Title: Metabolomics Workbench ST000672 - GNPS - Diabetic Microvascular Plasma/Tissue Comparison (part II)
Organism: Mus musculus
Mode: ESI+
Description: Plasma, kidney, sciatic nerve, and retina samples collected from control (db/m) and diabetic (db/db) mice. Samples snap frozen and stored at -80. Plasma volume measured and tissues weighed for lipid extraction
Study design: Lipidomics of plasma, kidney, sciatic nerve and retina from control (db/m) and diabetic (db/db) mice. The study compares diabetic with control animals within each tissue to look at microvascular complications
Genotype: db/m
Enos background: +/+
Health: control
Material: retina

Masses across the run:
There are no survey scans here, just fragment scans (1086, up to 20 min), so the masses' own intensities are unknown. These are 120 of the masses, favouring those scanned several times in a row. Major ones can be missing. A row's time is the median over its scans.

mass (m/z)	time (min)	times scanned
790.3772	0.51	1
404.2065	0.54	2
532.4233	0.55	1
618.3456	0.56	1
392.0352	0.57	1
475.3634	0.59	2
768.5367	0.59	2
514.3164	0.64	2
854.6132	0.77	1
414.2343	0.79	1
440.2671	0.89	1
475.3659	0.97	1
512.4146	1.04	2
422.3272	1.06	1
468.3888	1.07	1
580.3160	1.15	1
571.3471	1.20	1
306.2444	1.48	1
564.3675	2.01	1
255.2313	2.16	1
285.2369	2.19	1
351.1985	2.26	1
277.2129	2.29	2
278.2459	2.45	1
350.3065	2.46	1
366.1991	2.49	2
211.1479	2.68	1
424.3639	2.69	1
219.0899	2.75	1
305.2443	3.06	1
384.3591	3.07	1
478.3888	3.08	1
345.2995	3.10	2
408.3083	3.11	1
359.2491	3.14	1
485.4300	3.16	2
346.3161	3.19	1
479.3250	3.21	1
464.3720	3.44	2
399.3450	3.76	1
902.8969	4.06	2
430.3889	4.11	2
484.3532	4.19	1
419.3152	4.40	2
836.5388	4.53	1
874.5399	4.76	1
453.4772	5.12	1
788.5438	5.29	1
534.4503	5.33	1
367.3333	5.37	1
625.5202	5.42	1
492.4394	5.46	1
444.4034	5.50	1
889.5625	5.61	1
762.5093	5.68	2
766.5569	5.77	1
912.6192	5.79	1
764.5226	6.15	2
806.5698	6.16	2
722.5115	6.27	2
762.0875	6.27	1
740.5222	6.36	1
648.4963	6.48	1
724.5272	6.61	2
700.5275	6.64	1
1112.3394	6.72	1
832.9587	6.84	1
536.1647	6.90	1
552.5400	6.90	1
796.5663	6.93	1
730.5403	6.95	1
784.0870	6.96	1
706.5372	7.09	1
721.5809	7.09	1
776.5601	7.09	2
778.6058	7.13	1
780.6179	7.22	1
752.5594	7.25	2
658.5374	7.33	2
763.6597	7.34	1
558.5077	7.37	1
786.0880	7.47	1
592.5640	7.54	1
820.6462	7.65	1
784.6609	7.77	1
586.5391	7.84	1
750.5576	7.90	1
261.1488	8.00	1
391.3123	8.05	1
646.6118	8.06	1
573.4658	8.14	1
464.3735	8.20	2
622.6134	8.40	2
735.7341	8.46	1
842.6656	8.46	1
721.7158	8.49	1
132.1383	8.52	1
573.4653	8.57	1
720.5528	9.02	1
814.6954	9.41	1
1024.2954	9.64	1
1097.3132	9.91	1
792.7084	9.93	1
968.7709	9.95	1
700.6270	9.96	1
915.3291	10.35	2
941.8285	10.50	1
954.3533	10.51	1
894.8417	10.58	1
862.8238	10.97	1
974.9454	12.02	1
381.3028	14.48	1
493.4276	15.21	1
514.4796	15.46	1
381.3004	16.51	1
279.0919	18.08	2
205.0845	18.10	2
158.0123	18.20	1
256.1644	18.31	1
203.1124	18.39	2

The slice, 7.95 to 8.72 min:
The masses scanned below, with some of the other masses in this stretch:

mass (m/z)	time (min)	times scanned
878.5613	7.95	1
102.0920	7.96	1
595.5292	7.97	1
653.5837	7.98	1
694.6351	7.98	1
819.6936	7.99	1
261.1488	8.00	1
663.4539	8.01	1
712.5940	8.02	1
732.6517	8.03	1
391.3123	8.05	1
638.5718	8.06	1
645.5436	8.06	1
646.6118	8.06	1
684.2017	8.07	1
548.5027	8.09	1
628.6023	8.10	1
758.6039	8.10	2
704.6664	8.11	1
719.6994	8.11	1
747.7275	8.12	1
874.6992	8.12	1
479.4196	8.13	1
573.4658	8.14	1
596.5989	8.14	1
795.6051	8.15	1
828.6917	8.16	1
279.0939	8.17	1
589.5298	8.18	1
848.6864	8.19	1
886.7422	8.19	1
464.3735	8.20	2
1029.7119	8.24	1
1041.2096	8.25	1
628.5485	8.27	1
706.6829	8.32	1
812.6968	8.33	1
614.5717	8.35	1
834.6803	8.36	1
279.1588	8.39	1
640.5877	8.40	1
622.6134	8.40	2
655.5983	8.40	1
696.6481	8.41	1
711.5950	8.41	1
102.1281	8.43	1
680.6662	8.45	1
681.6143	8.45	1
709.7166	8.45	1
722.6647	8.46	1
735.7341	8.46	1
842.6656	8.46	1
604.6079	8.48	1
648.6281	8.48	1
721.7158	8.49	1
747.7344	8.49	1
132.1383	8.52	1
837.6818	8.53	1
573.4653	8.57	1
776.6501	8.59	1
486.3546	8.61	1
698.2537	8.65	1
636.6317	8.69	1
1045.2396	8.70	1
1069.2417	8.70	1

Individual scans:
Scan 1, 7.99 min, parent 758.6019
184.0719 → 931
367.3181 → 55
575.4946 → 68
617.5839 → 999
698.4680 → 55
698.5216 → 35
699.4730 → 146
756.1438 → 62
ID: Best ion formula, uncertain: C43H85NO7P+. Estimated probability 0.85.
Peak formulas, by exact mass: 617.5839 C41H77O3+ loss of C2H8NO4P

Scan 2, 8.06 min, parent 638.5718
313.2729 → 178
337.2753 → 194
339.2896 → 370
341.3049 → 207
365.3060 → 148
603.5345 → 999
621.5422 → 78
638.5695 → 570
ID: diacylglycerol; DG 36:2; C39H72O5; [M+NH4]+.
Peak formulas, by exact mass: 638.5695 C39H76NO5+ precursor | 621.5422 C39H73O5+ loss of NH3 | 603.5345 C39H71O4+ loss of H2O + NH3 | 365.3060 C23H41O3+ | 341.3049 C21H41O3+ | 339.2896 C21H39O3+ | 337.2753 C21H37O3+ | 313.2729 C19H37O3+

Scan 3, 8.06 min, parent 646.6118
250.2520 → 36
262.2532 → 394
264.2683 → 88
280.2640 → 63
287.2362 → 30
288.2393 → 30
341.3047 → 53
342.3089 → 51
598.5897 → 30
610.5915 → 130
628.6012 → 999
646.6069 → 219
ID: C42H80NO3+; most likely C42H79NO3 as [M+H]+. No structure assigned. Estimated probability 0.99.
Peak formulas, by exact mass: 646.6069 C42H80NO3+ precursor | 628.6012 C42H78NO2+ loss of H2O | 610.5915 C42H76NO+ loss of 2 H2O | 341.3047 C21H41O3+ | 280.2640 C18H34NO+ | 264.2683 C18H34N+ | 262.2532 C18H32N+

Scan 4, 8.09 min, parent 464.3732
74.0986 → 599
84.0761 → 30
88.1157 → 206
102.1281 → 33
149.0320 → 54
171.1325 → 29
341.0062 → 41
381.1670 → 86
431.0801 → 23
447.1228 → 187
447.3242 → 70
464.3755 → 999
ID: Best ion formula, uncertain: C28H50NO4+. A better scan would help confirm this.

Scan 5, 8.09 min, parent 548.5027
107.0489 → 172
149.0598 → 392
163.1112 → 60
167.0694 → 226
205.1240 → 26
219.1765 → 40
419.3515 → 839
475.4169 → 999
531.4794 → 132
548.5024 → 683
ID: Composition C35H66NO3+; not identified further. Estimated probability 1.00. Class: Fatty Acyls.
Peak formulas, by exact mass: 548.5024 C35H66NO3+ precursor | 531.4794 C35H63O3+ loss of NH3 | 475.4169 C31H55O3+ loss of C4H11N | 419.3515 C27H47O3+ loss of C8H19N | 167.0694 C9H11O3+ | 163.1112 C11H15O+ | 149.0598 C9H9O2+ | 107.0489 C7H7O+

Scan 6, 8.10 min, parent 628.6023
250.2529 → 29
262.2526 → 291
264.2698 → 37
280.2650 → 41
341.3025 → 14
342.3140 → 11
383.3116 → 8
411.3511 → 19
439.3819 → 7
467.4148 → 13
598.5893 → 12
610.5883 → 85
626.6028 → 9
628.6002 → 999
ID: Comes out with scan 3, and together they fit one molecule, C42H79NO3, as [M+H]+ there and [M+H-H2O]+ here. That would make the ion C42H78NO2+.
Peak formulas, by exact mass: 628.6002 C42H78NO2+ precursor | 610.5883 C42H76NO+ loss of H2O | 598.5893 C41H76NO+ loss of CH2O | 280.2650 C18H34NO+ | 264.2698 C18H34N+ | 262.2526 C18H32N+ | 250.2529 C17H32N+

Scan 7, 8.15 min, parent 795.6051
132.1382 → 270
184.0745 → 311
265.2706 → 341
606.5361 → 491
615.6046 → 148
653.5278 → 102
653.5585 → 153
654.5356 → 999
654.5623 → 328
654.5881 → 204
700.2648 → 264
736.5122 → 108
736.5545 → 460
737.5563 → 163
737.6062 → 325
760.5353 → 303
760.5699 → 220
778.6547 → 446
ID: Losses from the precursor: H2O + NH3 to 760.5699, C2H8NO4P to 654.5881. Low-mass fragments fit 132.1382 C7H18NO+.

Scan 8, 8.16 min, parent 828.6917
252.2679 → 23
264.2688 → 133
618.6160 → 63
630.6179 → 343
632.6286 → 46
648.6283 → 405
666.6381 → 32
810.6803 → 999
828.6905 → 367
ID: C48H94NO9+; most likely C48H93NO9 as [M+H]+. No structure assigned. Estimated probability 1.00. Class: Sphingolipids.
Peak formulas, by exact mass: 828.6905 C48H94NO9+ precursor | 810.6803 C48H92NO8+ loss of H2O | 648.6283 C42H82NO3+ loss of C6H12O6 | 630.6179 C42H80NO2+ loss of C6H14O7 | 618.6160 C41H80NO2+ | 264.2688 C18H34N+

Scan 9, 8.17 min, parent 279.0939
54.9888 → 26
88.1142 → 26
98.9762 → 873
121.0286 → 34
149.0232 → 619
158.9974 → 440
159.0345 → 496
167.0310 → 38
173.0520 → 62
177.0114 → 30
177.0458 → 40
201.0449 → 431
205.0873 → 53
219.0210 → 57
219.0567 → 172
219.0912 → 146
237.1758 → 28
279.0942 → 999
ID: Composition C18H16OP+; not identified further. Much of the strong signal is not assigned to this ion.

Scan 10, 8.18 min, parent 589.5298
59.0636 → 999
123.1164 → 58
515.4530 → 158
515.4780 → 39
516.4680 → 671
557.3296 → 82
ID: Best ion formula, uncertain: C37H69N2O3+. Another ion of the same compound would help confirm this.

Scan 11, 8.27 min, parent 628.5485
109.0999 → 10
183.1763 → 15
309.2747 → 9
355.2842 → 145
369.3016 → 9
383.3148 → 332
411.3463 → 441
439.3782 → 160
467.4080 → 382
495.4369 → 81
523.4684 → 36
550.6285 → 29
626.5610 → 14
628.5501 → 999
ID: triacylglycerol; TG 34:0; C37H70O6; [M+NH4]+.
Peak formulas, by exact mass: 628.5501 C37H74NO6+ precursor | 467.4080 C29H55O4+ loss of C8H19NO2 | 439.3782 C27H51O4+ loss of C10H23NO2 | 411.3463 C25H47O4+ | 383.3148 C23H43O4+ | 355.2842 C21H39O4+

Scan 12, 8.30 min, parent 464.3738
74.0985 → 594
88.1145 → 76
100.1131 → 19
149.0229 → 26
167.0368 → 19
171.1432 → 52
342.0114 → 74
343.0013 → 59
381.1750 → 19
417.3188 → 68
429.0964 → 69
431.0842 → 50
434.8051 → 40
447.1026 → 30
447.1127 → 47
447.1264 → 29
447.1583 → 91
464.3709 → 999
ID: Best ion formula, uncertain: C28H50NO4+. A better scan would help confirm this.

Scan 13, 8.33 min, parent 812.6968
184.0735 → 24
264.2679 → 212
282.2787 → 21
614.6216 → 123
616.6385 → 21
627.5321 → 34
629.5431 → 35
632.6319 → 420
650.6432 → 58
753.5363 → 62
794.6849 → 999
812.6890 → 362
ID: Composition C48H94NO8+; not identified further. Estimated probability 1.00.
Peak formulas, by exact mass: 812.6890 C48H94NO8+ precursor | 794.6849 C48H92NO7+ loss of H2O | 650.6432 C42H84NO3+ loss of C6H10O5 | 632.6319 C42H82NO2+ loss of C6H12O6 | 614.6216 C42H80NO+ loss of C6H14O7 | 264.2679 C18H34N+

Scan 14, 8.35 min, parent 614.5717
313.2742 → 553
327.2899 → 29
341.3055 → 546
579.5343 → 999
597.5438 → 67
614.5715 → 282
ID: diacylglycerol; DG 16:0_18:0; C37H72O5; [M+NH4]+.
Peak formulas, by exact mass: 614.5715 C37H76NO5+ precursor | 597.5438 C37H73O5+ loss of NH3 | 579.5343 C37H71O4+ loss of H2O + NH3 | 341.3055 C21H41O3+ | 313.2742 C19H37O3+

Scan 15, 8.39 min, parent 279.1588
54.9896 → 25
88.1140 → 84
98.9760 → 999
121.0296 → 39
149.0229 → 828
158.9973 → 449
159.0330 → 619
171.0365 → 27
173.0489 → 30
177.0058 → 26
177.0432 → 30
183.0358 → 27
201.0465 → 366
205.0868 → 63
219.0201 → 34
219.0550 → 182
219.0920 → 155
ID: Best ion formula, uncertain: C16H23O4+. Possibly formed in the source. Much of the strong signal is not assigned to this ion.

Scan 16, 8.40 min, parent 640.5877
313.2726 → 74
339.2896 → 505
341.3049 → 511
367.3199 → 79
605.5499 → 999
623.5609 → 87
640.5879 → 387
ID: The fragments point to diacylglycerol: DG 18:0_18:1, C39H74O5, [M+NH4]+. Chain lengths come from the fragments; sn-positions and double-bond positions are open.
Peak formulas, by exact mass: 640.5879 C39H78NO5+ precursor | 623.5609 C39H75O5+ loss of NH3 | 605.5499 C39H73O4+ loss of H2O + NH3 | 367.3199 C23H43O3+ | 341.3049 C21H41O3+ | 339.2896 C21H39O3+ | 313.2726 C19H37O3+

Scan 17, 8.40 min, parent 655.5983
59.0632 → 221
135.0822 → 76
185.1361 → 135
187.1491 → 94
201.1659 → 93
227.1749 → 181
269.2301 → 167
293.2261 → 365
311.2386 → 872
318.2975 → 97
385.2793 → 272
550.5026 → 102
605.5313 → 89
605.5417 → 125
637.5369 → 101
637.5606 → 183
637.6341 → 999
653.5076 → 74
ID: Best ion formula, uncertain: C42H80NaO3+. Another ion of the same compound would help confirm this.

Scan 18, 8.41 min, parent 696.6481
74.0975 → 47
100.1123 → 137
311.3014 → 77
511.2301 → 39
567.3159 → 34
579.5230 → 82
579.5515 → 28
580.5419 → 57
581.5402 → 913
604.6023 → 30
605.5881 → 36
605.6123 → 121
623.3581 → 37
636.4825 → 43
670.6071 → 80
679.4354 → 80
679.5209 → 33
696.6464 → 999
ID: Best ion formula, uncertain: C43H86NO5+. Estimated probability 0.77.
Peak formulas, by exact mass: 696.6464 C43H86NO5+ precursor | 100.1123 C6H14N+ | 74.0975 C4H12N+

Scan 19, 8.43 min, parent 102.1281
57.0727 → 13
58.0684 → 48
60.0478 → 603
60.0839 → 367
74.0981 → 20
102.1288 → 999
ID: Best ion formula, uncertain: C6H16N+.

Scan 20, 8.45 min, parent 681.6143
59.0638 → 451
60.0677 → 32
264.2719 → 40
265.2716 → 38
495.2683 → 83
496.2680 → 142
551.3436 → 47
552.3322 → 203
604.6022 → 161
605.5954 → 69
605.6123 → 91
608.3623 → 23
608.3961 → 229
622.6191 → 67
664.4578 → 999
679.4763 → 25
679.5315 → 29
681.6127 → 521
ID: Best ion formula, uncertain: C41H81N2O5+. Another ion of the same compound would help confirm this.

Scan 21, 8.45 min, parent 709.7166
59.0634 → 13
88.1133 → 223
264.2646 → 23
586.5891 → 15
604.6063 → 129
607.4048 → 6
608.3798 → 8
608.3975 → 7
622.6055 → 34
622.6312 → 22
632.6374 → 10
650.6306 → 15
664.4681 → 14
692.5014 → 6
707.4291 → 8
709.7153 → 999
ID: Candidate ion formulas, none certain: C45H93N2O3+ 0.13. Low-mass fragments fit 88.1133 C5H14N+.

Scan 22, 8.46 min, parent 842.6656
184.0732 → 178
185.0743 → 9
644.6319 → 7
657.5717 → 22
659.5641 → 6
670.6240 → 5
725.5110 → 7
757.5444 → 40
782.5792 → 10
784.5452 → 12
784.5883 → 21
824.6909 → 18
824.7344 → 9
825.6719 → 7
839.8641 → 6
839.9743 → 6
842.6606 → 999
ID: phosphatidylcholine; PC 40:2; C48H92NO8P; [M+H]+. Only the total of carbons and double bonds is known.
Peak formulas, by exact mass: 842.6606 C48H93NO8P+ precursor | 784.5883 C44H83NO8P+ loss of C4H10 | 644.6319 C43H82NO2+ loss of C5H11O6P | 184.0732 C5H15NO4P+

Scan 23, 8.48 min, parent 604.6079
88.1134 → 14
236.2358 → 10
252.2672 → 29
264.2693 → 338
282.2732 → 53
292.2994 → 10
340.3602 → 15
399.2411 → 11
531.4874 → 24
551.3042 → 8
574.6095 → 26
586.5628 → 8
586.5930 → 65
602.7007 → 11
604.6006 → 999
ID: A weak lead: Cer 40:1;O2, C40H79NO3, [M+H-H2O]+. Estimated probability 0.56.
Peak formulas, by exact mass: 604.6006 C40H78NO2+ precursor | 586.5930 C40H76NO+ loss of H2O | 340.3602 C22H46NO+ | 264.2693 C18H34N+ | 252.2672 C17H34N+ | 88.1134 C5H14N+

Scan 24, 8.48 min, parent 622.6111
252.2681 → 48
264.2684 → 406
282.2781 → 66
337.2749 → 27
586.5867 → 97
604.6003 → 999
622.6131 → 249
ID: Fragments are those of a ceramide. Mass fits Cer 18:1;O2/22:0, C40H79NO3, as [M+H]+. Double-bond positions are not determined.
Peak formulas, by exact mass: 622.6131 C40H80NO3+ precursor | 604.6003 C40H78NO2+ loss of H2O | 282.2781 C18H36NO+ | 264.2684 C18H34N+ | 252.2681 C17H34N+

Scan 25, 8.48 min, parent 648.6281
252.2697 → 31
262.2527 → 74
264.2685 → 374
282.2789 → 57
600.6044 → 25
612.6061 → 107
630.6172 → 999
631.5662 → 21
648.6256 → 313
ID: [M+H]+ of Cer 18:1;O2/24:1, C42H81NO3 (rule-based lipid annotation). Double-bond positions are not determined.
Peak formulas, by exact mass: 648.6256 C42H82NO3+ precursor | 630.6172 C42H80NO2+ loss of H2O | 612.6061 C42H78NO+ loss of 2 H2O | 282.2789 C18H36NO+ | 264.2685 C18H34N+ | 262.2527 C18H32N+

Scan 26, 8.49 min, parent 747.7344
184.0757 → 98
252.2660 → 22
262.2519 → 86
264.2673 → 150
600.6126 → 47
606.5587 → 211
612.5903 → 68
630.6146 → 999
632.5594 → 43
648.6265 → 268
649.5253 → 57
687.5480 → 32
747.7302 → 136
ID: Candidate ion formulas, none certain: C48H95N2O3+ 0.35.

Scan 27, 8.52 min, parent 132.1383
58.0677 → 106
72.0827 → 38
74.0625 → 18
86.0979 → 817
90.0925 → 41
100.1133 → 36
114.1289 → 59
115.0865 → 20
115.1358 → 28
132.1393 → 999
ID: Composition C7H18NO+; not identified further. A better scan would help confirm this.

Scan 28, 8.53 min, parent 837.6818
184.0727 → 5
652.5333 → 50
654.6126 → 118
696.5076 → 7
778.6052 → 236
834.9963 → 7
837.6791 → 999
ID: Probably SM 42:1;O2, C47H95N2O6P, as [M+Na]+. Estimated probability 0.76.
Peak formulas, by exact mass: 837.6791 C47H95N2NaO6P+ precursor | 778.6052 C44H86NNaO6P+ loss of C3H9N

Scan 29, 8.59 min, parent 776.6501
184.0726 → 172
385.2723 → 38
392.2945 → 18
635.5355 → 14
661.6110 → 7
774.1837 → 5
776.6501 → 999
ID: Level 3: PC O-36:0 | C44H90NO7P | [M+H]+.
Peak formulas, by exact mass: 776.6501 C44H91NO7P+ precursor | 661.6110 C43H81O4+ | 635.5355 C36H76O6P+ loss of C8H15NO | 184.0726 C5H15NO4P+

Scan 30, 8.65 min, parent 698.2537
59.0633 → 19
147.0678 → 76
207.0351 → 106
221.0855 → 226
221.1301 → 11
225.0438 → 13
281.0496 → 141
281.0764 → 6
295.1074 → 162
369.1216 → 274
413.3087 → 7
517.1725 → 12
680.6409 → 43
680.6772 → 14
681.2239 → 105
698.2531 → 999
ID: Likely siloxane background ion. Estimated probability 0.95.

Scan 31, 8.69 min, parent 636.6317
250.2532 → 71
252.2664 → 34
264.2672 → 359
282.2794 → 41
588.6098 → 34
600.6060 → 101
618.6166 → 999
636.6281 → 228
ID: Level 3: Cer 18:1;O2/23:0 | C41H81NO3 | [M+H]+.
Peak formulas, by exact mass: 636.6281 C41H82NO3+ precursor | 618.6166 C41H80NO2+ loss of H2O | 600.6060 C41H78NO+ loss of 2 H2O | 282.2794 C18H36NO+ | 264.2672 C18H34N+ | 250.2532 C17H32N+

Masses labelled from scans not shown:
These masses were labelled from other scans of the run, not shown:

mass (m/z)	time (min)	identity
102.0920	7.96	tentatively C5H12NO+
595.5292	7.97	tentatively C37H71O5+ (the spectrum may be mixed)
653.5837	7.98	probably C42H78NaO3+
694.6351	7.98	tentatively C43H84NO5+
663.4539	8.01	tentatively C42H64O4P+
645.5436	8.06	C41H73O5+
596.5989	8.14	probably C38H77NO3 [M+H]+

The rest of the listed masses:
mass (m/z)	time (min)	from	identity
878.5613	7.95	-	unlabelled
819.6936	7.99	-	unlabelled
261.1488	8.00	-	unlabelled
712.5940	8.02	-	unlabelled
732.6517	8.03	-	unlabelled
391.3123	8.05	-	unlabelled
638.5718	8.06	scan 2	DG 36:2, C39H72O5 [M+NH4]+
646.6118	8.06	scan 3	probably C42H79NO3 [M+H]+
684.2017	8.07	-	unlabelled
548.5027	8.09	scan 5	C35H66NO3+
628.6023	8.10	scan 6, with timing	probably [M+H-H2O]+ of the molecule that gives 646.6118 (C42H79NO3)
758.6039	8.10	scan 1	tentatively C43H85NO7P+
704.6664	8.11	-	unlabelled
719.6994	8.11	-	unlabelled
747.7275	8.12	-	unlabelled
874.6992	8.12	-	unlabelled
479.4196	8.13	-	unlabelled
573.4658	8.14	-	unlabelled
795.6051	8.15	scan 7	unlabelled
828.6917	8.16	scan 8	probably C48H93NO9 [M+H]+
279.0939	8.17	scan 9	probably C18H16OP+ (the spectrum may be mixed)
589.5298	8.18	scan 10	tentatively C37H69N2O3+
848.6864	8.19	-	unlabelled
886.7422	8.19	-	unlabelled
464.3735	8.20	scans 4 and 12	tentatively C28H50NO4+
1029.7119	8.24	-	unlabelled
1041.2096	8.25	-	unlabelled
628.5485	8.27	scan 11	TG 34:0, C37H70O6 [M+NH4]+
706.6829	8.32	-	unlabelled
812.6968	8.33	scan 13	C48H94NO8+
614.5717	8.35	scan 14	DG 16:0_18:0, C37H72O5 [M+NH4]+
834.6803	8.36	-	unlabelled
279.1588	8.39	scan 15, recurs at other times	tentatively C16H23O4+ (the spectrum may be mixed) (perhaps background, or a peak's tail)
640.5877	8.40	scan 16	DG 18:0_18:1, C39H74O5 [M+NH4]+
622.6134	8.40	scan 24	Cer 18:1;O2/22:0, C40H79NO3 [M+H]+
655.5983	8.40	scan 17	tentatively C42H80NaO3+
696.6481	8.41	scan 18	tentatively C43H86NO5+
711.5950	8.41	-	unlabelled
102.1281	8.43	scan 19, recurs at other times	tentatively C6H16N+ (perhaps background, or a peak's tail)
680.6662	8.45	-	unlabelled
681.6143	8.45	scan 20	tentatively C41H81N2O5+
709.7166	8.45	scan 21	unlabelled
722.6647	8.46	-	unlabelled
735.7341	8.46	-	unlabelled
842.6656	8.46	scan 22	PC 40:2, C48H92NO8P [M+H]+
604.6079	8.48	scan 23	tentatively Cer 40:1;O2, C40H79NO3 [M+H-H2O]+
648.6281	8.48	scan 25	Cer 18:1;O2/24:1, C42H81NO3 [M+H]+
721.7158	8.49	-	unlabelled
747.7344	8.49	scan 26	unlabelled
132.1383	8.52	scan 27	probably C7H18NO+
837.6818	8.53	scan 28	likely SM 42:1;O2, C47H95N2O6P [M+Na]+
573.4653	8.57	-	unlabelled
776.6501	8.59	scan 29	PC O-36:0, C44H90NO7P [M+H]+
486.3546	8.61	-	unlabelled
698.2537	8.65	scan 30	probably a siloxane background ion
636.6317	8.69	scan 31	Cer 18:1;O2/23:0, C41H81NO3 [M+H]+
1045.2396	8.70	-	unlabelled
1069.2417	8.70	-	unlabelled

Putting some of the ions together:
- At 8.06 min, 2 masses probably come from one molecule, C42H79NO3: 646.6118 [M+H]+ and 628.6023 [M+H-H2O]+.